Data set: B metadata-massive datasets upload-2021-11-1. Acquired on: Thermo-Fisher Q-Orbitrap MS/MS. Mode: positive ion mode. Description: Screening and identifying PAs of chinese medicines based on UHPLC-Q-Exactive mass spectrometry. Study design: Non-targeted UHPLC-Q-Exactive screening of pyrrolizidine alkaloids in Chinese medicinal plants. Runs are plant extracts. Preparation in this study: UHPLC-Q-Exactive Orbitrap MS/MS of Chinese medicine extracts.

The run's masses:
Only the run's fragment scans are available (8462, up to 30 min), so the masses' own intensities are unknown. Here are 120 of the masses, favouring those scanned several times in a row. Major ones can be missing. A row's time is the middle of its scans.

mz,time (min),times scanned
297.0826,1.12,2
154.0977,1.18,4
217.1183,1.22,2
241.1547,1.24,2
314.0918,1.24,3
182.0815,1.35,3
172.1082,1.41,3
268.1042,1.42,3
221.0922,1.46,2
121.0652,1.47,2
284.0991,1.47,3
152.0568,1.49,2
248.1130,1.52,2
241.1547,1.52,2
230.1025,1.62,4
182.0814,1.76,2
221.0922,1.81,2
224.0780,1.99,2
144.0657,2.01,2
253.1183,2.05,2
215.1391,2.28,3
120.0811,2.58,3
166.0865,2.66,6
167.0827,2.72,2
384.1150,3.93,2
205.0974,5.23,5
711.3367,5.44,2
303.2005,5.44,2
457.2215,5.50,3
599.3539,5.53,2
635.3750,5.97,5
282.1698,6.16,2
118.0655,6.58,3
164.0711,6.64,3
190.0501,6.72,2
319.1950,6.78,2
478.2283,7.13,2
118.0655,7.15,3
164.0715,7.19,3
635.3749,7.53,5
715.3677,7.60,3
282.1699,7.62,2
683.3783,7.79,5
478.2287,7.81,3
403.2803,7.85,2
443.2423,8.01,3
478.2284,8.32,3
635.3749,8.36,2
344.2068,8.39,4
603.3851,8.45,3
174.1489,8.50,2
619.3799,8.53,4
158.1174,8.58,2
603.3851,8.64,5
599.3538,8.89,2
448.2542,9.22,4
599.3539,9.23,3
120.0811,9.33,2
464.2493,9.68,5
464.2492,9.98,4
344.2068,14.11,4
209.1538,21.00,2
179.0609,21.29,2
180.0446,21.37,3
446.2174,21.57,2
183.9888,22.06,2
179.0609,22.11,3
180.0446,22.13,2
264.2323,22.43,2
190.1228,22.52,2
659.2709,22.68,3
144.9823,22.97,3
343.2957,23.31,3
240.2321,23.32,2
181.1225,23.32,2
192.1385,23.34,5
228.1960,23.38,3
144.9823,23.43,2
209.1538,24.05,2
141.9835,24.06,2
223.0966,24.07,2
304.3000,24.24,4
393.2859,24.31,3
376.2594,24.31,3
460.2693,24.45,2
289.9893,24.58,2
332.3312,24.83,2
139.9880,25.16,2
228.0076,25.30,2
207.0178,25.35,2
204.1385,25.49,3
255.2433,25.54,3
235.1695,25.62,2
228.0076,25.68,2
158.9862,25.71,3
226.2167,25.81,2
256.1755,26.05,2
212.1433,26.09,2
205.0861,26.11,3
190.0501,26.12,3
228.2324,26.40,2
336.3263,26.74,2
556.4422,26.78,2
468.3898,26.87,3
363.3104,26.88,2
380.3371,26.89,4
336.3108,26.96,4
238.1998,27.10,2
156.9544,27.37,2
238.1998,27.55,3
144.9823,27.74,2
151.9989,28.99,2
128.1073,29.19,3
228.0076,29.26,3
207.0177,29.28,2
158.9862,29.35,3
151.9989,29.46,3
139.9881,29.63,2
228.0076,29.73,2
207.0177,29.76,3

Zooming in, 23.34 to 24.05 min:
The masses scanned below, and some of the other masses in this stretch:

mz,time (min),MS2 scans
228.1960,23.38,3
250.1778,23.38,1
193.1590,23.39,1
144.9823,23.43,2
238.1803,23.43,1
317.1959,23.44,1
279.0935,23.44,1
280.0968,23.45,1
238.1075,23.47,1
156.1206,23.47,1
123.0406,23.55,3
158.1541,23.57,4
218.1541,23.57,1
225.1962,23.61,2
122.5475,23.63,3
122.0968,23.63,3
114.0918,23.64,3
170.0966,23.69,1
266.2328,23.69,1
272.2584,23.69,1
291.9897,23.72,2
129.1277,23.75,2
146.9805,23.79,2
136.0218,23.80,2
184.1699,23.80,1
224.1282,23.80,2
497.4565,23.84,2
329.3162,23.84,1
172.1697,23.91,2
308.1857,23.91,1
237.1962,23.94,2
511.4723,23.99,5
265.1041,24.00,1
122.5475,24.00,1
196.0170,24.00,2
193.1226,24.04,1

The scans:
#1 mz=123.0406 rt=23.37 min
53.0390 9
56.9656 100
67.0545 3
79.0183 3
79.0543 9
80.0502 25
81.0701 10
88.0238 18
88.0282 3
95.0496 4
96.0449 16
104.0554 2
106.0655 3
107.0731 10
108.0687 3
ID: Small ions: 53.0390 C4H5+. Formula: undetermined. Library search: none.

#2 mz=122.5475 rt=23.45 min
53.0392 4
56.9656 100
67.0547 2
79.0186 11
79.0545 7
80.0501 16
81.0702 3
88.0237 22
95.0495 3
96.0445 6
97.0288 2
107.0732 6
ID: Formula: undetermined. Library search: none.

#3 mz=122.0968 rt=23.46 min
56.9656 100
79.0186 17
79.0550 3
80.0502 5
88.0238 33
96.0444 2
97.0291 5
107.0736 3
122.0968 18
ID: The ion is C8H12N+. A better scan would help confirm this. Much of the strong signal is not assigned to this ion.

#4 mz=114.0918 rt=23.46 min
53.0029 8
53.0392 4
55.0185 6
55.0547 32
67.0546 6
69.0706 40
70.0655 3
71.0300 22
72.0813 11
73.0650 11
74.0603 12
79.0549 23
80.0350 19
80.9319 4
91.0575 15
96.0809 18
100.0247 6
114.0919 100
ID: C6H12NO+; most likely C6H11NO as [M+H]+. No structure assigned. (p = 0.91). Class: Organooxygen compounds.
Chance of each structure for C6H11NO [M+H]+: Caprolactam, OC1=NCCCCC1, p=0.41 | 3-hydroxyhexanenitrile, CCCC(O)CC#N, p=0.04 | other, p=0.55
Annotated peaks: 53.0029: C3HO+ | 53.0392: C4H5+ (loss of C2H7NO) | 55.0185: C3H3O+ (loss of C3H9N) | 55.0547: C4H7+ (loss of C2H5NO) | 67.0546: C5H7+ (loss of CH5NO) | 69.0706: C5H9+ (loss of CH3NO) | 70.0655: C4H8N+ (loss of C2H4O) | 72.0813: C4H10N+ (loss of C2H2O) | 73.0650: C4H9O+ (loss of C2H3N) | 74.0603: C3H8NO+ (loss of C3H4) | 79.0549: C6H7+ (loss of H2O + NH3) | 96.0809: C6H10N+ (loss of H2O) | 114.0919: C6H12NO+ (precursor)

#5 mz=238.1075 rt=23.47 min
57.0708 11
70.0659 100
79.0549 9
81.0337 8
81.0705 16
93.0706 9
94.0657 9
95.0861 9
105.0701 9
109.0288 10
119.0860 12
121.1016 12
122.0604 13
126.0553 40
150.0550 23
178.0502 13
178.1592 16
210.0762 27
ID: The ion is C12H16NO4+. (p = 0.97).
Annotated peaks: 57.0708: C4H9+ | 70.0659: C4H8N+ | 79.0549: C6H7+ | 81.0337: C5H5O+ | 81.0705: C6H9+ | 93.0706: C7H9+ | 94.0657: C6H8N+ | 95.0861: C7H11+ | 105.0701: C8H9+ | 109.0288: C6H5O2+ | 119.0860: C9H11+ | 121.1016: C9H13+ | 122.0604: C7H8NO+ | 126.0553: C6H8NO2+ | 150.0550: C8H8NO2+ (loss of C4H8O2) | 178.0502: C9H8NO3+ (loss of C3H8O) | 210.0762: C10H12NO4+ (loss of C2H4)

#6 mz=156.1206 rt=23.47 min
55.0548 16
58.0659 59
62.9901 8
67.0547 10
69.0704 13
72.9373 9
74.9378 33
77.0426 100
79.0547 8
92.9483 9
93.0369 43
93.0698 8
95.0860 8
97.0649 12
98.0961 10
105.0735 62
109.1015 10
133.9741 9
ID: Formula: undetermined. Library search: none.

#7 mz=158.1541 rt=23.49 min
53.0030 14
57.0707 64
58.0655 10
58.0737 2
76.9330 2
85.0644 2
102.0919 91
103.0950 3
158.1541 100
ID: C9H20NO+; most likely C9H19NO as [M+H]+. No structure assigned. (p = 0.94).
Annotated peaks: 57.0707: C4H9+ | 58.0655: C3H8N+ | 102.0919: C5H12NO+ (loss of C4H8) | 158.1541: C9H20NO+ (precursor)

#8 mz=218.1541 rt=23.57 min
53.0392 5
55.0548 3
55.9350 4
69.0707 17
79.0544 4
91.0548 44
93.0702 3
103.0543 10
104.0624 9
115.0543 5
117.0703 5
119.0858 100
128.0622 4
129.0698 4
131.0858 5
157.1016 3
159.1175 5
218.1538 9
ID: The ion is C14H20NO+. (p = 0.99).
Annotated peaks: 53.0392: C4H5+ | 69.0707: C5H9+ | 79.0544: C6H7+ | 91.0548: C7H7+ | 103.0543: C8H7+ | 115.0543: C9H7+ | 117.0703: C9H9+ | 119.0858: C9H11+ (loss of C5H9NO) | 131.0858: C10H11+ (loss of C4H9NO) | 159.1175: C12H15+ (loss of C2H5NO) | 218.1538: C14H20NO+ (precursor)

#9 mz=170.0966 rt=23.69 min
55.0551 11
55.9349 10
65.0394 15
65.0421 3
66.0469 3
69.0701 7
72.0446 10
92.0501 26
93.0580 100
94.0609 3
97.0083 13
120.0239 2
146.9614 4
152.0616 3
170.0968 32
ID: The ion is C12H12N+. (p = 1.00). Class: Benzene and substituted derivatives.
Annotated peaks: 55.0551: C4H7+ | 65.0394: C5H5+ | 92.0501: C6H6N+ (loss of C6H6) | 93.0580: C6H7N+• | 170.0968: C12H12N+ (precursor)

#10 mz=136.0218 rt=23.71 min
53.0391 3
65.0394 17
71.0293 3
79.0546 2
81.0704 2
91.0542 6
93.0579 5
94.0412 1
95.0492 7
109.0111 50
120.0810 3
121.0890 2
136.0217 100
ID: The ion is C7H6NS+. (p = 1.00). Class: Benzothiazoles.
Annotated peaks: 65.0394: C5H5+ (loss of C2HNS) | 109.0111: C6H5S+ (loss of HCN) | 136.0217: C7H6NS+ (precursor)

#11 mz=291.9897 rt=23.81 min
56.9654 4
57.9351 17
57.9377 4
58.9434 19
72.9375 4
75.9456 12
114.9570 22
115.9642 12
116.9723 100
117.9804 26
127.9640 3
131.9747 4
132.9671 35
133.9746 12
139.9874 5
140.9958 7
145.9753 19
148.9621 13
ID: Reads as inorganic or metal-containing ion. (p = 0.80)

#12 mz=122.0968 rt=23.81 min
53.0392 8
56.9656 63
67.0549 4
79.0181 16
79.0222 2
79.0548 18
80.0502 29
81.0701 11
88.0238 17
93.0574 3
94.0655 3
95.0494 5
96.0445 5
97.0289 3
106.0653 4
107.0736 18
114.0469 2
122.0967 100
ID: The ion is C8H12N+.

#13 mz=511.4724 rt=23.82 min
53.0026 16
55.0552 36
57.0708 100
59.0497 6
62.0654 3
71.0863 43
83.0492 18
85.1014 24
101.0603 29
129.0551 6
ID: Best ion formula, uncertain: C32H63O4+. (p = 0.75). Class: Fatty Acyls.
Annotated peaks: 53.0026: C3HO+ | 55.0552: C4H7+ | 57.0708: C4H9+ | 59.0497: C3H7O+ | 71.0863: C5H11+ | 83.0492: C5H7O+ | 85.1014: C6H13+ | 101.0603: C5H9O2+ | 129.0551: C6H9O3+

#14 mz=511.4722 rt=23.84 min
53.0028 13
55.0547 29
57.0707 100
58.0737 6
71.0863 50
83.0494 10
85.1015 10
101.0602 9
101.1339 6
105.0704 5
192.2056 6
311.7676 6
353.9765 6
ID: Best ion formula, uncertain: C32H63O4+. (p = 0.75). Class: Fatty Acyls.
Annotated peaks: 53.0028: C3HO+ | 55.0547: C4H7+ | 57.0707: C4H9+ | 71.0863: C5H11+ | 83.0494: C5H7O+ | 85.1015: C6H13+ | 101.0602: C5H9O2+ | 105.0704: C8H9+

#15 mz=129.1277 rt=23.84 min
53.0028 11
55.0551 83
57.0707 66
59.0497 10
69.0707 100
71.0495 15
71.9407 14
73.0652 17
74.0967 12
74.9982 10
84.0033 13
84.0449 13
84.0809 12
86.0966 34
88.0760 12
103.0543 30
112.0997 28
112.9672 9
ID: Precursor loses C4H8 to 73.0652. Small ions: 86.0966 C5H12N+, 84.0809 C5H10N+, 74.0967 C4H12N+, 73.0652 C4H9O+, 71.0495 C4H7O+, 59.0497 C3H7O+. Often a marker: 86.0966 (leucine or isoleucine immonium); isomers are possible. Formula: undetermined. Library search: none.

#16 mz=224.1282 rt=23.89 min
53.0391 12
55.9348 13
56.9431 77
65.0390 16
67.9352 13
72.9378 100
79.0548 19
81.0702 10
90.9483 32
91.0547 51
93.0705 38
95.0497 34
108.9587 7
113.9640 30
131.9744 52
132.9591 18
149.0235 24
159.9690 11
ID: The ion is C12H18NO3+. Much of the strong signal is not assigned to this ion.

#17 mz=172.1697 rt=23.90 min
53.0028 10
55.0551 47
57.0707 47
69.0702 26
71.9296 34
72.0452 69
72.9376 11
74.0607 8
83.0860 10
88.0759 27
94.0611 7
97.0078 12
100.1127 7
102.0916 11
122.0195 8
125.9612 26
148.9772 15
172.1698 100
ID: C10H22NO+; most likely C10H21NO as [M+H]+. No structure assigned. (p = 0.91).
Annotated peaks: 55.0551: C4H7+ | 57.0707: C4H9+ | 69.0702: C5H9+ | 72.0452: C3H6NO+ | 74.0607: C3H8NO+ (loss of C7H14) | 83.0860: C6H11+ (loss of C4H11NO) | 88.0759: C4H10NO+ (loss of C6H12) | 100.1127: C6H14N+ (loss of C4H8O) | 102.0916: C5H12NO+ (loss of C5H10) | 172.1698: C10H22NO+ (precursor)

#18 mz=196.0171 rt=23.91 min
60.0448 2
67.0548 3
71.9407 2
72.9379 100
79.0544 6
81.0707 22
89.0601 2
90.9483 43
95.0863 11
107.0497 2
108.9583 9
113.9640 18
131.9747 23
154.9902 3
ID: Reads as inorganic or metal-containing ion. (p = 0.80)

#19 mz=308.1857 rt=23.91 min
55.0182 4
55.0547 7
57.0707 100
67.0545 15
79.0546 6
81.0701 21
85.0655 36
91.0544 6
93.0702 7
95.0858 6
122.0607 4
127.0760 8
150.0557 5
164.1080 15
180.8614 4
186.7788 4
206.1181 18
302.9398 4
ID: The ion is C17H26NO4+. (p = 1.00).
Annotated peaks: 55.0182: C3H3O+ | 55.0547: C4H7+ | 57.0707: C4H9+ | 67.0545: C5H7+ | 79.0546: C6H7+ | 81.0701: C6H9+ | 85.0655: C5H9O+ | 91.0544: C7H7+ | 93.0702: C7H9+ | 95.0858: C7H11+ | 122.0607: C7H8NO+ | 127.0760: C7H11O2+ | 150.0557: C8H8NO2+ | 164.1080: C10H14NO+ | 206.1181: C12H16NO2+

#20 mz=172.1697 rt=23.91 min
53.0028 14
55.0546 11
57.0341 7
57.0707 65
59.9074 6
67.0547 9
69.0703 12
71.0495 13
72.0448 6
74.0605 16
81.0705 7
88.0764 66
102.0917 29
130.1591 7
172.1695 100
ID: [M+H]+ of C10H21NO, probably Decanamide, CCCCCCCCCC(N)=O. (p = 0.70). Class: Fatty Acyls.
Chance of each structure for C10H21NO [M+H]+: Decanamide, CCCCCCCCCC(N)=O, p=0.70 | other, p=0.30
Annotated peaks: 55.0546: C4H7+ | 57.0341: C3H5O+ | 57.0707: C4H9+ (piece *CCCC) | 67.0547: C5H7+ | 69.0703: C5H9+ | 71.0495: C4H7O+ | 72.0448: C3H6NO+ | 74.0605: C3H8NO+ (loss of C7H14) | 81.0705: C6H9+ | 88.0764: C4H10NO+ (piece *CCCC(N)=O) | 102.0917: C5H12NO+ (piece *CCCCC(N)=O) | 130.1591: C8H20N+ (loss of C2H2O) | 172.1695: C10H22NO+ (precursor)

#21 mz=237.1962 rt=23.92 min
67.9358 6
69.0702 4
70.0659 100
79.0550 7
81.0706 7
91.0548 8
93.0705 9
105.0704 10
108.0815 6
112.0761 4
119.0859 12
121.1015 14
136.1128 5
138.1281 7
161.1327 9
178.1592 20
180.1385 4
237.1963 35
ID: C14H25N2O+; most likely C14H24N2O as [M+H]+. No structure assigned. (p = 0.76).
Annotated peaks: 69.0702: C5H9+ | 70.0659: C4H8N+ | 79.0550: C6H7+ | 81.0706: C6H9+ | 91.0548: C7H7+ | 93.0705: C7H9+ | 105.0704: C8H9+ | 108.0815: C7H10N+ | 112.0761: C6H10NO+ | 119.0859: C9H11+ | 121.1015: C9H13+ | 136.1128: C9H14N+ | 138.1281: C9H16N+ (loss of C5H9NO) | 161.1327: C12H17+ (loss of C2H8N2O) | 178.1592: C12H20N+ (loss of C2H5NO) | 180.1385: C11H18NO+ (loss of C3H7N) | 237.1963: C14H25N2O+ (precursor)

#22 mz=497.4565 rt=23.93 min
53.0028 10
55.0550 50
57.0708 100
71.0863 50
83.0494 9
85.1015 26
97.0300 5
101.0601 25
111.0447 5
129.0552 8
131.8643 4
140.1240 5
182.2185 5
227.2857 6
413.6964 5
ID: Best ion formula, uncertain: C31H61O4+. (p = 0.81). Class: Fatty Acyls.
Annotated peaks: 53.0028: C3HO+ | 55.0550: C4H7+ | 57.0708: C4H9+ | 71.0863: C5H11+ | 83.0494: C5H7O+ | 85.1015: C6H13+ | 101.0601: C5H9O2+ | 111.0447: C6H7O2+ | 129.0552: C6H9O3+

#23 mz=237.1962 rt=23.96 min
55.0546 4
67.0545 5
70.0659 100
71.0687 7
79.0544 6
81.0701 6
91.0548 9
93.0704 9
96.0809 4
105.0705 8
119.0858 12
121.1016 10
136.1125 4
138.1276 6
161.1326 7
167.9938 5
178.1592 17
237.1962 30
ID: C14H25N2O+; most likely C14H24N2O as [M+H]+. No structure assigned. (p = 0.76).
Annotated peaks: 55.0546: C4H7+ | 67.0545: C5H7+ | 70.0659: C4H8N+ | 79.0544: C6H7+ | 81.0701: C6H9+ | 91.0548: C7H7+ | 93.0704: C7H9+ | 96.0809: C6H10N+ | 105.0705: C8H9+ | 119.0858: C9H11+ | 121.1016: C9H13+ | 136.1125: C9H14N+ | 138.1276: C9H16N+ (loss of C5H9NO) | 161.1326: C12H17+ (loss of C2H8N2O) | 178.1592: C12H20N+ (loss of C2H5NO) | 237.1962: C14H25N2O+ (precursor)

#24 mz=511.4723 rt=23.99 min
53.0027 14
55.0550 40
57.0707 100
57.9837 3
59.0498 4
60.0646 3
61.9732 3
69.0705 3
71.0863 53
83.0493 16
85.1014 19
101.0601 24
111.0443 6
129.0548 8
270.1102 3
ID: Best ion formula, uncertain: C32H63O4+. (p = 0.75). Class: Fatty Acyls.
Annotated peaks: 53.0027: C3HO+ | 55.0550: C4H7+ | 57.0707: C4H9+ | 59.0498: C3H7O+ | 71.0863: C5H11+ | 83.0493: C5H7O+ | 85.1014: C6H13+ | 101.0601: C5H9O2+ | 111.0443: C6H7O2+ | 129.0548: C6H9O3+

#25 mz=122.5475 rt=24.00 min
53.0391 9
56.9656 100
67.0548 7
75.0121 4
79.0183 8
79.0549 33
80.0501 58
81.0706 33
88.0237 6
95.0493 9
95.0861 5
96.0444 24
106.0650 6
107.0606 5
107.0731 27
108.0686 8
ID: Formula: undetermined. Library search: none.

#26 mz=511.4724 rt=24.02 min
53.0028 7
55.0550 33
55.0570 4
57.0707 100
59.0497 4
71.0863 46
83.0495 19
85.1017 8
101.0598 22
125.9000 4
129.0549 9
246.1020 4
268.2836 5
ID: Best ion formula, uncertain: C32H63O4+. (p = 0.75). Class: Fatty Acyls.
Annotated peaks: 53.0028: C3HO+ | 55.0550: C4H7+ | 57.0707: C4H9+ | 71.0863: C5H11+ | 83.0495: C5H7O+ | 85.1017: C6H13+ | 101.0598: C5H9O2+ | 129.0549: C6H9O3+

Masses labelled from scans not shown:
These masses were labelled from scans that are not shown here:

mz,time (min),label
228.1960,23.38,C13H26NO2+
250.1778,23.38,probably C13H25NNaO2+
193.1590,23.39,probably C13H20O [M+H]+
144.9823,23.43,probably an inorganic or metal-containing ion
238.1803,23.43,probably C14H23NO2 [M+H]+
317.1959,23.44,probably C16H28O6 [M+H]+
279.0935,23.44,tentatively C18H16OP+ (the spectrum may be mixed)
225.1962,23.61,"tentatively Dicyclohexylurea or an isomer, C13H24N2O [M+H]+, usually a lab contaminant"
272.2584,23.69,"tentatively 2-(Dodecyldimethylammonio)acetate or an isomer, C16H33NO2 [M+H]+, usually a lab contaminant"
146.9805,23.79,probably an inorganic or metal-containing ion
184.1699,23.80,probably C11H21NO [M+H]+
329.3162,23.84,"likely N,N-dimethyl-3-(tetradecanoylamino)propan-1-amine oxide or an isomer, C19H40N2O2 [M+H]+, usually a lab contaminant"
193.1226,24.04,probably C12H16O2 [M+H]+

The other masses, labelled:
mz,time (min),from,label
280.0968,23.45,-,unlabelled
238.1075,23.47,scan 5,C12H16NO4+
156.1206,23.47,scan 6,unlabelled
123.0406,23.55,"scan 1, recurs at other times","unlabelled (perhaps background, or a peak's tail)"
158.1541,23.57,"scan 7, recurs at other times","probably C9H19NO [M+H]+ (perhaps background, or a peak's tail)"
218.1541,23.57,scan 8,C14H20NO+
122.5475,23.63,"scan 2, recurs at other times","unlabelled (perhaps background, or a peak's tail)"
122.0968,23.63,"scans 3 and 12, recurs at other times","probably C8H12N+ (the spectrum may be mixed) (perhaps background, or a peak's tail)"
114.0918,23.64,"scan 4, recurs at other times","probably C6H11NO [M+H]+ (perhaps background, or a peak's tail)"
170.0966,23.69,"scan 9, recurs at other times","C12H12N+ (perhaps background, or a peak's tail)"
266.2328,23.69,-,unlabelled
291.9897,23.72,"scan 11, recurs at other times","probably an inorganic or metal-containing ion (perhaps background, or a peak's tail)"
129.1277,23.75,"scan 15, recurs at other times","unlabelled (perhaps background, or a peak's tail)"
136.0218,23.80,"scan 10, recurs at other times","C7H6NS+ (perhaps background, or a peak's tail)"
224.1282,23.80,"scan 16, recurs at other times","probably C12H18NO3+ (the spectrum may be mixed) (perhaps background, or a peak's tail)"
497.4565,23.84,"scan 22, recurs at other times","tentatively C31H61O4+ (perhaps background, or a peak's tail)"
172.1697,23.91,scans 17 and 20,"likely Decanamide, C10H21NO [M+H]+"
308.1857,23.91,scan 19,C17H26NO4+
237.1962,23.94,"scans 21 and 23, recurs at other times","probably C14H24N2O [M+H]+ (perhaps background, or a peak's tail)"
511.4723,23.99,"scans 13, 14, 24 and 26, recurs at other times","tentatively C32H63O4+ (perhaps background, or a peak's tail)"
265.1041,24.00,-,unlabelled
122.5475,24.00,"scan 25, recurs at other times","unlabelled (perhaps background, or a peak's tail)"
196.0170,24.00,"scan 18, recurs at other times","probably an inorganic or metal-containing ion (perhaps background, or a peak's tail)"